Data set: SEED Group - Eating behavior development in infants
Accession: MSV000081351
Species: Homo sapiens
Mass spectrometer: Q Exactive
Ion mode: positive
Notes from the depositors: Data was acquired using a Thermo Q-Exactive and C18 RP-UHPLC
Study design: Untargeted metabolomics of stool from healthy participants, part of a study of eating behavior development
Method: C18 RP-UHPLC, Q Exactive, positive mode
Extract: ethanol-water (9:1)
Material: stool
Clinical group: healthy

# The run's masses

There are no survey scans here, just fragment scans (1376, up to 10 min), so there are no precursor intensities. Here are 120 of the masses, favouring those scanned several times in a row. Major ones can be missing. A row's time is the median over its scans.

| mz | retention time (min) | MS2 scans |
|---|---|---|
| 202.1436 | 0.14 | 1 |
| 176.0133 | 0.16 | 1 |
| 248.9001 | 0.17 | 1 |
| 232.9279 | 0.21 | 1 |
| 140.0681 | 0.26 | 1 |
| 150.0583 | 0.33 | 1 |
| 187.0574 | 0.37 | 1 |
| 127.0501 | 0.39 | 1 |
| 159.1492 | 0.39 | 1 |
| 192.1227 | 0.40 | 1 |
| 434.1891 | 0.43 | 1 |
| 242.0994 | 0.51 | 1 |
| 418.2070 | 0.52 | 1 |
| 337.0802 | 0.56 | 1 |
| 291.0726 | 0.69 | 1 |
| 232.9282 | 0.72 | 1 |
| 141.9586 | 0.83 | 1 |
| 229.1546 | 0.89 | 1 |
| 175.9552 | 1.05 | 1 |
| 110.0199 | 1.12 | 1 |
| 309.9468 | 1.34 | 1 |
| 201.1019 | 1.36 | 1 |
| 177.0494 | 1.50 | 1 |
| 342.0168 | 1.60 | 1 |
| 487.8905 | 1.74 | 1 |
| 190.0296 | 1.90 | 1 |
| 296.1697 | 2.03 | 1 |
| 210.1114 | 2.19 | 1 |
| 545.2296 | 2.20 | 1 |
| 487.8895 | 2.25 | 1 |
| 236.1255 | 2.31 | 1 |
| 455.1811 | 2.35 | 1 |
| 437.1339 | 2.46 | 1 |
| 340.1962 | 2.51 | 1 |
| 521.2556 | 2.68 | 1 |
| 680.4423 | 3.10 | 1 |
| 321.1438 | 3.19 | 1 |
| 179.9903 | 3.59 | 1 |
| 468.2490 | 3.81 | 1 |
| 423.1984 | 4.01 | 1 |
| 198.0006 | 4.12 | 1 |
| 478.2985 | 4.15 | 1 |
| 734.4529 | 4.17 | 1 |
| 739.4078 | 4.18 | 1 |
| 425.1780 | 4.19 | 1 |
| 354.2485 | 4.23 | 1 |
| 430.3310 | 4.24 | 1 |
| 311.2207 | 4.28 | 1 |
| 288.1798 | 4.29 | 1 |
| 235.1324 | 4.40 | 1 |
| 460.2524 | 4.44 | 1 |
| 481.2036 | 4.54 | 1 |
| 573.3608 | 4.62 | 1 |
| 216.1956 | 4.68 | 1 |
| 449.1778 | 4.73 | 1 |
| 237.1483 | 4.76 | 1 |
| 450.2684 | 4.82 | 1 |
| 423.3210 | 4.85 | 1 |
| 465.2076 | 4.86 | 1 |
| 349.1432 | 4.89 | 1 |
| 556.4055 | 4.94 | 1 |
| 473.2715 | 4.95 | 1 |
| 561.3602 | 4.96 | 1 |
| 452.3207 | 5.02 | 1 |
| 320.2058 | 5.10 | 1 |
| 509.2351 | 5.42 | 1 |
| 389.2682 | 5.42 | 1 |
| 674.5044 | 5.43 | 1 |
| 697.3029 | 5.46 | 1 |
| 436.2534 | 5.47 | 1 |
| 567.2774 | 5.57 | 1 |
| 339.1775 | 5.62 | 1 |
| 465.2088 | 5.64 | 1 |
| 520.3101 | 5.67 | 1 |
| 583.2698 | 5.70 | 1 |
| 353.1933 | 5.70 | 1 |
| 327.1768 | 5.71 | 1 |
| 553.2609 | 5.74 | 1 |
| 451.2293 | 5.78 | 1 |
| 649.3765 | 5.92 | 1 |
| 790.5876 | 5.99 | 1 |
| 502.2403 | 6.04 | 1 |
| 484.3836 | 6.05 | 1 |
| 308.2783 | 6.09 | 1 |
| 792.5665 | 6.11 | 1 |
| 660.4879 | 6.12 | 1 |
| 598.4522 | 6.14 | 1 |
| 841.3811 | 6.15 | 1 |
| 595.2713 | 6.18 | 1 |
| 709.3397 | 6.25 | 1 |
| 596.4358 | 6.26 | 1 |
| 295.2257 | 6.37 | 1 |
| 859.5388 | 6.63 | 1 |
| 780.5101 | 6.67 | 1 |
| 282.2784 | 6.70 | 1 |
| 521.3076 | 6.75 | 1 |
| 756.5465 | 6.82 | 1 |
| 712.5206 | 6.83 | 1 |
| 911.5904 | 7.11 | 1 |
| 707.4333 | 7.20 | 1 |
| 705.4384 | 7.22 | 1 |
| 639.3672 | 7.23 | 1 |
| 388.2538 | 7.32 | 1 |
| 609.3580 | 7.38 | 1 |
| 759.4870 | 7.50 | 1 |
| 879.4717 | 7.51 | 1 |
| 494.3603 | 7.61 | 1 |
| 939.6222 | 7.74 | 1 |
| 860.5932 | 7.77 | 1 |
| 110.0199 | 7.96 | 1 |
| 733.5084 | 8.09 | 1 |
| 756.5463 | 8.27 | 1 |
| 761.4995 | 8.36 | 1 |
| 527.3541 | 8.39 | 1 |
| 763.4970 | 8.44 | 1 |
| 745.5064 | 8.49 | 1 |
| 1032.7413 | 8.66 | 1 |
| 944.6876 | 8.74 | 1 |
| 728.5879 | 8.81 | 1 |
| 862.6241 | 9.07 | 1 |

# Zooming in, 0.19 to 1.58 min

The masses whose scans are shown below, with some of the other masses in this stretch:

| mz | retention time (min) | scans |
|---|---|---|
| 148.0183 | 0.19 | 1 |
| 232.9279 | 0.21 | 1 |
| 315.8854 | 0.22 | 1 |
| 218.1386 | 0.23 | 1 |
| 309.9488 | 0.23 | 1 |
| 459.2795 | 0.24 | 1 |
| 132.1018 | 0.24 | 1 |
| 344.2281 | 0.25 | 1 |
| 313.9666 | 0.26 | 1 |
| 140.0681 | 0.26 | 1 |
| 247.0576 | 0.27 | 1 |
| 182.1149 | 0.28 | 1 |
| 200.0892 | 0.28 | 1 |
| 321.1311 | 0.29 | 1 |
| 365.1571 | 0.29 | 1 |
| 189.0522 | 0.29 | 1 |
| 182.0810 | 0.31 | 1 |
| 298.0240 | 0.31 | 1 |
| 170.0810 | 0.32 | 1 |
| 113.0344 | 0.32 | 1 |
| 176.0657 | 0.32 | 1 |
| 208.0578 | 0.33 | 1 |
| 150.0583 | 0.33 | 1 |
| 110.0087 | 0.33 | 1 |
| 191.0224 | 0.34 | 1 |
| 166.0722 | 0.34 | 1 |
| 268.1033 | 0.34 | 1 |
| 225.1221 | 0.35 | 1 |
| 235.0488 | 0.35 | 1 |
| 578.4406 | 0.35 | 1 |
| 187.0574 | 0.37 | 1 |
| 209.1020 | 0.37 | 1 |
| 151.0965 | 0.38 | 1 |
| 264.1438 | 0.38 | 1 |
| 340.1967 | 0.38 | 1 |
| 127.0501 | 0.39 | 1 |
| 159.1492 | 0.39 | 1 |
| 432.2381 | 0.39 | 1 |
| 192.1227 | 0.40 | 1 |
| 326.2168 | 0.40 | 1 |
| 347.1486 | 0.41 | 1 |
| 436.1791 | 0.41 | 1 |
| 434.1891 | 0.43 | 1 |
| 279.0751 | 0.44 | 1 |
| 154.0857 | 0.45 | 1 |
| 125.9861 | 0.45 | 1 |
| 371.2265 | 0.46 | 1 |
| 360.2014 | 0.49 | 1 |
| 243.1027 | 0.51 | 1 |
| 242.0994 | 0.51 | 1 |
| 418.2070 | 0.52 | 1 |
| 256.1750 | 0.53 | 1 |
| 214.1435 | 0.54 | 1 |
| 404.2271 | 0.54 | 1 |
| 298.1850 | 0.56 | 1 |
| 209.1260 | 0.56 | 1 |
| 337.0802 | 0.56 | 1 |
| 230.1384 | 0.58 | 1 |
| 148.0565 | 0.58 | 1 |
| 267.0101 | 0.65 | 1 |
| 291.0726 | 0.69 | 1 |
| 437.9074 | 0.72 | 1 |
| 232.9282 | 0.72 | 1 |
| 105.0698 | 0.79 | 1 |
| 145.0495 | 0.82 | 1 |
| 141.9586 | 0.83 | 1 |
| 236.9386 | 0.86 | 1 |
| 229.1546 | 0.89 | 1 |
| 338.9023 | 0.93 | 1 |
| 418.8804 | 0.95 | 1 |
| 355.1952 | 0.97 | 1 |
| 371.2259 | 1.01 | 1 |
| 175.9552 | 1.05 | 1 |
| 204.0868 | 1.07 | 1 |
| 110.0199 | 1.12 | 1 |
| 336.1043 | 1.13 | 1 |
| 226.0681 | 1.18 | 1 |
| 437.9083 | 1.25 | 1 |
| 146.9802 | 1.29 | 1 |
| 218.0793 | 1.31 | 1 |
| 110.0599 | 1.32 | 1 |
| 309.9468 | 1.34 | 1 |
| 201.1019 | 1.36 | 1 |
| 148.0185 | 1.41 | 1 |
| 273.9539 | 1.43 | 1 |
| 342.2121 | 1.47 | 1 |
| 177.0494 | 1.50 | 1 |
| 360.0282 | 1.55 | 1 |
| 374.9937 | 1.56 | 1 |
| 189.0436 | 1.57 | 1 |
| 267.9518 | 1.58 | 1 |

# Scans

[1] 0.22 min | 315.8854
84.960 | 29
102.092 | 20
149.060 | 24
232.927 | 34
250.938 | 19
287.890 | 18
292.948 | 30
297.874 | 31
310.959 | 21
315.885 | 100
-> Likely inorganic or metal-containing ion.

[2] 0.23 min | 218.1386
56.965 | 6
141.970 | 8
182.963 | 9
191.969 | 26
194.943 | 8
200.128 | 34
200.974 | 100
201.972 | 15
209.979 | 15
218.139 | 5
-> The ion is C10H20NO4+. A better scan would help confirm this. Some main peaks are unassigned, so the spectrum may be mixed.

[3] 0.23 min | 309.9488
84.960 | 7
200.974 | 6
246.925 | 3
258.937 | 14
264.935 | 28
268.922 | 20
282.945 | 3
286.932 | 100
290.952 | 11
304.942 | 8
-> Likely inorganic or metal-containing ion.

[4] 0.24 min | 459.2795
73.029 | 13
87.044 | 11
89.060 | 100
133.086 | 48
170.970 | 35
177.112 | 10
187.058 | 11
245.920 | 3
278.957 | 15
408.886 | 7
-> [M+H]+ of C20H42O11, probably decaethylene glycol, OCCOCCOCCOCCOCCOCCOCCOCCOCCOCCO. Class: Organooxygen compounds.
Possible structures for C20H42O11 [M+H]+ (probability): 0.88 decaethylene glycol, OCCOCCOCCOCCOCCOCCOCCOCCOCCOCCO | 0.12 not listed
Peak formulas, by exact mass: 73.029 C3H5O2+ | 87.044 C4H7O2+ | 89.060 C4H9O2+ (piece *CCOCCO) | 177.112 C8H17O4+ (piece *CCOCCOCCOCCO)

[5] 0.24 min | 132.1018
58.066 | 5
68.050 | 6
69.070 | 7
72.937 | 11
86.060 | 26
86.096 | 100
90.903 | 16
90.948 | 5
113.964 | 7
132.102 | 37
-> [M+H]+ of C6H13NO2; a weak lead is Leucine, CC(C)CC(N)C(=O)O or something close to it.
Peak formulas, by exact mass: 58.066 C3H8N+ (loss of C3H6O2) | 68.050 C4H6N+ | 69.070 C5H9+ (loss of CH5NO2) | 86.060 C4H8NO+ (loss of C2H6O) | 86.096 C5H12N+ (loss of CH2O2) | 132.102 C6H14NO2+ (precursor)

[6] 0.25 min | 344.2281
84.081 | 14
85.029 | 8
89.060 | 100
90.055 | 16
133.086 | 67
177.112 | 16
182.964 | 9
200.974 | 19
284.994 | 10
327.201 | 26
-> [M+NH4]+ of C14H30O8, probably heptaethylene glycol, OCCOCCOCCOCCOCCOCCOCCO.
Possible structures for C14H30O8 [M+NH4]+ (probability): 0.89 heptaethylene glycol, OCCOCCOCCOCCOCCOCCOCCO | 0.11 not listed
Peak formulas, by exact mass: 85.029 C4H5O2+ | 89.060 C4H9O2+ (piece *CCOCCO) | 177.112 C8H17O4+ (piece *CCOCCOCCOCCO) | 327.201 C14H31O8+ (loss of NH3)

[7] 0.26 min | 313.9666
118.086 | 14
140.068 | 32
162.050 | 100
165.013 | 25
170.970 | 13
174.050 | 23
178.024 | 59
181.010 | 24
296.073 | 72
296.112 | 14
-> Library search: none. Formula: undetermined.

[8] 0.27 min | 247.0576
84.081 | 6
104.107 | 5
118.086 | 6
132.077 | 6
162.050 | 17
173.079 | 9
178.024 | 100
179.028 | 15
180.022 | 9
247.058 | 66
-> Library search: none. Formula: undetermined. By mass alone: 118.086 C5H12NO2+, 84.081 C5H10N+.

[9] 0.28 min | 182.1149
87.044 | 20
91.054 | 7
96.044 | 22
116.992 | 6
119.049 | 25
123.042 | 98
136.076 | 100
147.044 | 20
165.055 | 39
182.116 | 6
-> Tentative composition C8H17NNaO2+.

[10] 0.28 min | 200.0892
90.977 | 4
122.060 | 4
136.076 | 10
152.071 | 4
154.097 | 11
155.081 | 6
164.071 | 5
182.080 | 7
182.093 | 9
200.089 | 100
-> The ion is C7H15NNaO4+. This ion alone may not settle the call.

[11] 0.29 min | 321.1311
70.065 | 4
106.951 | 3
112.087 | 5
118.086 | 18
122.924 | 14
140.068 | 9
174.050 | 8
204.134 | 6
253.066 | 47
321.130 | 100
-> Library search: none. Formula: undetermined. By mass alone: 118.086 C5H12NO2+, 112.087 C5H10N3+, 70.065 C4H8N+.

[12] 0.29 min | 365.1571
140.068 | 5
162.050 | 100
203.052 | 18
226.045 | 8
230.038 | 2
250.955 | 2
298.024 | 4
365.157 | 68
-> The ion is C14H30KO8+. This ion alone may not settle the call.

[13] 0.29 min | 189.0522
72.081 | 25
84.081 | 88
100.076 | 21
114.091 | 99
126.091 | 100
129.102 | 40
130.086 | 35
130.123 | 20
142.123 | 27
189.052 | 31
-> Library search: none. Formula: undetermined. By mass alone: 100.076 C5H10NO+, 84.081 C5H10N+, 72.081 C4H10N+.

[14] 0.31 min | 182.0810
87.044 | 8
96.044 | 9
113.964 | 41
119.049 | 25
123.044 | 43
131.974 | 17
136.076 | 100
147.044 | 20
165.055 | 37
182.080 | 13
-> Tentatively Tyrosine, NC(Cc1ccc(O)cc1)C(=O)O (C9H11NO3, [M+H]+). Class: Carboxylic acids and derivatives.
Possible structures for C9H11NO3 [M+H]+ (probability): 0.70 Tyrosine, NC(Cc1ccc(O)cc1)C(=O)O | 0.30 not listed
Peak formulas, by exact mass: 87.044 C4H7O2+ (loss of C5H5NO) | 96.044 C5H6NO+ (loss of C4H6O2) | 119.049 C8H7O+ (loss of CH5NO2) | 123.044 C7H7O2+ (loss of C2H5NO) | 136.076 C8H10NO+ (loss of CH2O2) | 147.044 C9H7O2+ (loss of H2O + NH3) | 165.055 C9H9O3+ (loss of NH3) | 182.080 C9H12NO3+ (precursor)

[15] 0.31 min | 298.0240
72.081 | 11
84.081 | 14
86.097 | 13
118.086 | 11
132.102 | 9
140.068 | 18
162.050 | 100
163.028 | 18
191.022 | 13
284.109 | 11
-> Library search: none. Formula: undetermined. By mass alone: 86.097 C5H12N+, 84.081 C5H10N+, 72.081 C4H10N+.

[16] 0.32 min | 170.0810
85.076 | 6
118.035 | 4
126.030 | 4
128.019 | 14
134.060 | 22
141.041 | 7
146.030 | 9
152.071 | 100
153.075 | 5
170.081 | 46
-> [M+H]+ of C8H11NO3, probably pyridoxine, Cc1ncc(CO)c(CO)c1O.
Possible structures for C8H11NO3 [M+H]+ (probability): 0.75 pyridoxine, Cc1ncc(CO)c(CO)c1O | 0.25 not listed
Peak formulas, by exact mass: 134.060 C8H8NO+ (loss of 2 H2O) | 152.071 C8H10NO2+ (loss of H2O) | 170.081 C8H12NO3+ (precursor)

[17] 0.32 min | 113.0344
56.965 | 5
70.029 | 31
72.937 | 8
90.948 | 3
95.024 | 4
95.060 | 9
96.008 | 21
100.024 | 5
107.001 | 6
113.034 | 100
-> [M+H]+ of C4H4N2O2, probably Uracil, O=c1cc[nH]c(=O)[nH]1.
Possible structures for C4H4N2O2 [M+H]+ (probability): 0.75 Uracil, O=c1cc[nH]c(=O)[nH]1 | 0.25 not listed
Peak formulas, by exact mass: 70.029 C3H4NO+ (loss of HNCO) | 95.024 C4H3N2O+ (loss of H2O) | 96.008 C4H2NO2+ (loss of NH3) | 113.034 C4H5N2O2+ (precursor)

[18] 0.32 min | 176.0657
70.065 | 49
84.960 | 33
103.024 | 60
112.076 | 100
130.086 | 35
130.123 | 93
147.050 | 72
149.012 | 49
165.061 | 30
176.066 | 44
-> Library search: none. Formula: undetermined.

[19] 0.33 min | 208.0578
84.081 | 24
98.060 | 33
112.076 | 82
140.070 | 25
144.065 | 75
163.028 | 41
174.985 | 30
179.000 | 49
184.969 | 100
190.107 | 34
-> The ion is C8H11NNaO4+. This ion alone may not settle the call. Some main peaks are unassigned, so the spectrum may be mixed.

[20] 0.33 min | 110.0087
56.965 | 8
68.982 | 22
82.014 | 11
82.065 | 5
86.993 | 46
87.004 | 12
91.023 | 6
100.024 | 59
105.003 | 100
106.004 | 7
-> Reads as magnesium adduct ion (MgC3H4NO2+).

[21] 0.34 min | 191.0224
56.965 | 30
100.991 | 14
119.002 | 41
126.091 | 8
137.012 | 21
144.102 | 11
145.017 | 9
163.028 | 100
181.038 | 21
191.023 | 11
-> Reads as calcium adduct ion (CaC5H11O5+).

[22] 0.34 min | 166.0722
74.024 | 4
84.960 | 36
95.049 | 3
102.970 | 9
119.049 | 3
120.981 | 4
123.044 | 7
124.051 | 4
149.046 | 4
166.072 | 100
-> Ion C6H8N5O+, likely [M+H]+ of C6H7N5O; structure open.

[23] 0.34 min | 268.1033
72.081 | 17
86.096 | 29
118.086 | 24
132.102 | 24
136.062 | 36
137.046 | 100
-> [M+H]+ of C10H13N5O4, probably Adenosine, Nc1ncnc2c1ncn2C1OC(CO)C(O)C1O. Class: Purine nucleosides.
Possible structures for C10H13N5O4 [M+H]+ (probability): 0.74 Adenosine, Nc1ncnc2c1ncn2C1OC(CO)C(O)C1O | 0.26 not listed
Peak formulas, by exact mass: 72.081 C4H10N+ (loss of C6H4N4O4) | 136.062 C5H6N5+ protonated adenine | 137.046 C5H5N4O+ (loss of C5H9NO3)

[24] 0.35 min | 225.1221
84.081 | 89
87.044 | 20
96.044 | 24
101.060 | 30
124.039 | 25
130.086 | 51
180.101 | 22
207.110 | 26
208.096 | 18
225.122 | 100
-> Ion C11H17N2O3+, likely [M+H]+ of C11H16N2O3; structure open.
Possible structures for C11H16N2O3 [M+H]+ (probability): 0.17 NC(CCCCN=Cc1ccco1)C(=O)O (in silico) | 0.04 6-amino-2-(2-methylidene-5-oxopyrrol-1-yl)hexanoic acid, C=C1C=CC(=O)N1C(CCCCN)C(=O)O | 0.79 not listed
Peak formulas, by exact mass: 84.081 C5H10N+ (loss of C6H7NO3) | 87.044 C4H7O2+ (loss of C7H10N2O) | 96.044 C5H6NO+ (loss of C6H11NO2) | 101.060 C5H9O2+ (loss of C6H8N2O) | 124.039 C6H6NO2+ (loss of C5H11NO) | 130.086 C6H12NO2+ (loss of C5H5NO) | 208.096 C11H14NO3+ (loss of NH3) | 225.122 C11H17N2O3+ (precursor)

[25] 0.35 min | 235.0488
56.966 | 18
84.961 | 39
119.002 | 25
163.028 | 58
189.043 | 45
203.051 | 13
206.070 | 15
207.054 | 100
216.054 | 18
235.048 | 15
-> Likely metal adduct ion. A better scan would help confirm this.

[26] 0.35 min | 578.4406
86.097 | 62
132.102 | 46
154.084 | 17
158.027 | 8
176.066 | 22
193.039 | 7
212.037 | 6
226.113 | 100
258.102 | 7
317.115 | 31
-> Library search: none. Formula: undetermined. By mass alone: 132.102 C6H14NO2+, 86.097 C5H12N+.

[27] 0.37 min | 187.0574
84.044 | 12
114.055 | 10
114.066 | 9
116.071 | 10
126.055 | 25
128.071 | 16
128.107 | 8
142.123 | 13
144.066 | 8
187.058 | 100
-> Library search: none. Formula: undetermined. By mass alone: 114.066 C4H8N3O+, 114.055 C5H8NO2+, 84.044 C4H6NO+.

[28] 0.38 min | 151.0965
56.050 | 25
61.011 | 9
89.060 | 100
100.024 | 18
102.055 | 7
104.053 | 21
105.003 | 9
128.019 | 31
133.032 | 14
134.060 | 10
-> Tentatively Triethylene glycol, OCCOCCOCCO (C6H14O4, [M+H]+).

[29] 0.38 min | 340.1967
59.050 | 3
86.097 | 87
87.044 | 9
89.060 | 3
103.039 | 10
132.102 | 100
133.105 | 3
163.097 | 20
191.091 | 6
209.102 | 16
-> Tentative composition C14H30NO8+.
Peak formulas, by exact mass: 86.097 C5H12N+ | 87.044 C4H7O2+ | 103.039 C4H7O3+ | 132.102 C6H14NO2+ | 163.097 C7H15O4+ (loss of C7H15NO4) | 191.091 C8H15O5+ (loss of C6H15NO3) | 209.102 C8H17O6+ (loss of C6H13NO2)

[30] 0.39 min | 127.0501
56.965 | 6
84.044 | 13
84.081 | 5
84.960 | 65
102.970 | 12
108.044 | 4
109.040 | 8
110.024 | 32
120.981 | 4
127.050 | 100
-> [M+H]+ of C5H6N2O2, probably Thymine, Cc1cnc(O)nc1O.

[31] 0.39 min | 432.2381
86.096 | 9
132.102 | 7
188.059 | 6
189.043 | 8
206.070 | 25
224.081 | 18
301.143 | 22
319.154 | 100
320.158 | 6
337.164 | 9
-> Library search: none. Formula: undetermined. By mass alone: 132.102 C6H14NO2+, 86.096 C5H12N+.

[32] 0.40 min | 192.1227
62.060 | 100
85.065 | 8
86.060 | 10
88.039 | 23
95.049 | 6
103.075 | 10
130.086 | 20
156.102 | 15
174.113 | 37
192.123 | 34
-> Tentatively 2,4-dihydroxy-N-(2-hydroxyethyl)-3,3-dimethylbutanamide, CC(C)(CO)C(O)C(=O)NCCO (C8H17NO4, [M+H]+).
Possible structures for C8H17NO4 [M+H]+ (probability): 0.53 2,4-dihydroxy-N-(2-hydroxyethyl)-3,3-dimethylbutanamide, CC(C)(CO)C(O)C(=O)NCCO | 0.47 not listed
Peak formulas, by exact mass: 62.060 C2H8NO+ (loss of C6H10O3) | 85.065 C5H9O+ (loss of C3H9NO3) | 86.060 C4H8NO+ (loss of C4H10O3) | 88.039 C3H6NO2+ (loss of C5H12O2) | 95.049 C6H7O+ | 103.075 C5H11O2+ (loss of C3H7NO2) | 130.086 C6H12NO2+ (loss of C2H6O2) | 156.102 C8H14NO2+ (loss of 2 H2O) | 174.113 C8H16NO3+ (loss of H2O) | 192.123 C8H18NO4+ (precursor)

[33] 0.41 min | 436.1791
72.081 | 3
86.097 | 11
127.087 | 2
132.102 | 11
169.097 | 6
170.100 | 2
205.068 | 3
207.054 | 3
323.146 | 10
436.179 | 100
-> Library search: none. Formula: undetermined. By mass alone: 132.102 C6H14NO2+, 127.087 C6H11N2O+, 86.097 C5H12N+, 72.081 C4H10N+.

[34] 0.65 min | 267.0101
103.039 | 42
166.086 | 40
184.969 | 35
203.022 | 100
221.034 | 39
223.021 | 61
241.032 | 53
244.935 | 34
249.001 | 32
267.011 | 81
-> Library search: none. Formula: undetermined. Losses from the precursor: H2O to 249.001, CO2 to 223.021.

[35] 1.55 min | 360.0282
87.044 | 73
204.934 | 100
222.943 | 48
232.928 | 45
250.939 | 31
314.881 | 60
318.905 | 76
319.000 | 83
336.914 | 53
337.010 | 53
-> Likely inorganic or metal-containing ion.

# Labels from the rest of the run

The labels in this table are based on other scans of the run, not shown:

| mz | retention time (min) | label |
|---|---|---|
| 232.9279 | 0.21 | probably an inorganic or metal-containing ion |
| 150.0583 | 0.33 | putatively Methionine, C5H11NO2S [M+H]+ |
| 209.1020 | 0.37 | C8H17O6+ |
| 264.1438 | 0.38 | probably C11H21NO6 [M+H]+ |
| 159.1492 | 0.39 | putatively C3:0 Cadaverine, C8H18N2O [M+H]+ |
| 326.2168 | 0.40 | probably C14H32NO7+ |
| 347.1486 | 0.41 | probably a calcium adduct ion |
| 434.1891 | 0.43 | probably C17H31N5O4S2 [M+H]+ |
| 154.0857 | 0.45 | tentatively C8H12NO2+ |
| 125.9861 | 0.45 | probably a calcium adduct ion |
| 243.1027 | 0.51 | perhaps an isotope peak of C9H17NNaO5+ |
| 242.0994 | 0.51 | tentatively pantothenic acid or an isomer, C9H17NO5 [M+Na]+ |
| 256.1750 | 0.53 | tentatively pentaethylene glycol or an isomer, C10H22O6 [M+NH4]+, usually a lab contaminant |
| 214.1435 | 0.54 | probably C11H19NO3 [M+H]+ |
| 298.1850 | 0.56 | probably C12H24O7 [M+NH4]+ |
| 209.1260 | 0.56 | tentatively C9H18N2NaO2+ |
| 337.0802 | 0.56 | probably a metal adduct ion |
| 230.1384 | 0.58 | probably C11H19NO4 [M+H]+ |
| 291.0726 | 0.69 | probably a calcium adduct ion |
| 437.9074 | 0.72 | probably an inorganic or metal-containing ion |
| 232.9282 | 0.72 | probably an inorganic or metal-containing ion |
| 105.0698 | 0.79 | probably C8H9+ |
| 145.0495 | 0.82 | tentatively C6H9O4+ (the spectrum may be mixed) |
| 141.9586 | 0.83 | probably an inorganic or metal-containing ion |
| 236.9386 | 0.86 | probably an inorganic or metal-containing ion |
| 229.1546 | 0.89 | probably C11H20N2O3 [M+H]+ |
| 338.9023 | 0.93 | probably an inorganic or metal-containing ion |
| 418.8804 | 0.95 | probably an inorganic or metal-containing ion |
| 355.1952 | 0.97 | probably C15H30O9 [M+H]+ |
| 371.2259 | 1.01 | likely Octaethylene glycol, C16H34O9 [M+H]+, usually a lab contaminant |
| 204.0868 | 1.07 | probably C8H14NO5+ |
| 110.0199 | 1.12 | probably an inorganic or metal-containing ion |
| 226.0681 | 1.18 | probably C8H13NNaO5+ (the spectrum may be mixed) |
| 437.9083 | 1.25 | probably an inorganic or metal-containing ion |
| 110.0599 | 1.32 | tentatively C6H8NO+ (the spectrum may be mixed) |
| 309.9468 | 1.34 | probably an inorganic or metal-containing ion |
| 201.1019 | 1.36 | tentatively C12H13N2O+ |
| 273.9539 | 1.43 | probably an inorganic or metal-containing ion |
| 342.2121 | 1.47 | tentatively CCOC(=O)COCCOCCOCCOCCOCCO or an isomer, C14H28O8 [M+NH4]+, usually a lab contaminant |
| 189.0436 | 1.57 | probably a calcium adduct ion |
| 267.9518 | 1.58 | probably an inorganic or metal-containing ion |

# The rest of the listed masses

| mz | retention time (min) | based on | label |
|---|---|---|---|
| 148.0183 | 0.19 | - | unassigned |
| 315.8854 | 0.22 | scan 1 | probably an inorganic or metal-containing ion |
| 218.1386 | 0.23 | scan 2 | probably C10H20NO4+ (the spectrum may be mixed) |
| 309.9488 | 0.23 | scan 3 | probably an inorganic or metal-containing ion |
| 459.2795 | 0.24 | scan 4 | likely decaethylene glycol, C20H42O11 [M+H]+, usually a lab contaminant |
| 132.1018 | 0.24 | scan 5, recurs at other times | tentatively Leucine or an isomer, C6H13NO2 [M+H]+ (perhaps background, or a peak's tail) |
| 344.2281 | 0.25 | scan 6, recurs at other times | likely heptaethylene glycol, C14H30O8 [M+NH4]+, usually a lab contaminant (perhaps background, or a peak's tail) |
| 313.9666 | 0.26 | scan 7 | unassigned |
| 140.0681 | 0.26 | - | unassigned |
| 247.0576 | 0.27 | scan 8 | unassigned |
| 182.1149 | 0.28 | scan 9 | tentatively C8H17NNaO2+ |
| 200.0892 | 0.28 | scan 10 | probably C7H15NNaO4+ |
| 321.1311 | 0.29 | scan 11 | unassigned |
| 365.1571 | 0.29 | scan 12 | probably C14H30KO8+ |
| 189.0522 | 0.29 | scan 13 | unassigned |
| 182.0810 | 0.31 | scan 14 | tentatively Tyrosine, C9H11NO3 [M+H]+ |
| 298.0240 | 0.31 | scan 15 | unassigned |
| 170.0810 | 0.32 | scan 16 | likely pyridoxine, C8H11NO3 [M+H]+ |
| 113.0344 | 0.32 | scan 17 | likely Uracil, C4H4N2O2 [M+H]+ |
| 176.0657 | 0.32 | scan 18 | unassigned |
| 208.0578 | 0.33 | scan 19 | probably C8H11NNaO4+ (the spectrum may be mixed) |
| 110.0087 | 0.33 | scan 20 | probably a magnesium adduct ion |
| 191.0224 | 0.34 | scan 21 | probably a calcium adduct ion |
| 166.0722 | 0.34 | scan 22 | probably C6H7N5O [M+H]+ |
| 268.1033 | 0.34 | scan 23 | likely Adenosine, C10H13N5O4 [M+H]+ |
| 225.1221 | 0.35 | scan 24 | probably C11H16N2O3 [M+H]+ |
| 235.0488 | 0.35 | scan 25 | probably a metal adduct ion |
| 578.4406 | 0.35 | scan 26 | unassigned |
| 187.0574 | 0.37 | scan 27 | unassigned |
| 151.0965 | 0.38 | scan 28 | tentatively Triethylene glycol, C6H14O4 [M+H]+, usually a lab contaminant |
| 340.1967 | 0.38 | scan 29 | tentatively C14H30NO8+ |
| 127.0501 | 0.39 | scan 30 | likely Thymine, C5H6N2O2 [M+H]+ |
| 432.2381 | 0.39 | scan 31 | unassigned |
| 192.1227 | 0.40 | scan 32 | tentatively 2,4-dihydroxy-N-(2-hydroxyethyl)-3,3-dimethylbutanamide, C8H17NO4 [M+H]+ |
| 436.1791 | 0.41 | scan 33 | unassigned |
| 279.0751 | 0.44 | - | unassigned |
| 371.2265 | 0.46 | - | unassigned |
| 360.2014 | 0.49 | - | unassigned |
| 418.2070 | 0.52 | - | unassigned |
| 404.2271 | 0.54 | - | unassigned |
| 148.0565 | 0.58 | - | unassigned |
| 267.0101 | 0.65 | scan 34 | unassigned |
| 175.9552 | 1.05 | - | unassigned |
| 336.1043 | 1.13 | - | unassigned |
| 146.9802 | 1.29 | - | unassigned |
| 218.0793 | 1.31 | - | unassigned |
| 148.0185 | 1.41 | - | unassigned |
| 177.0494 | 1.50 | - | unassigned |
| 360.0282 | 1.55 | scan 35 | probably an inorganic or metal-containing ion |
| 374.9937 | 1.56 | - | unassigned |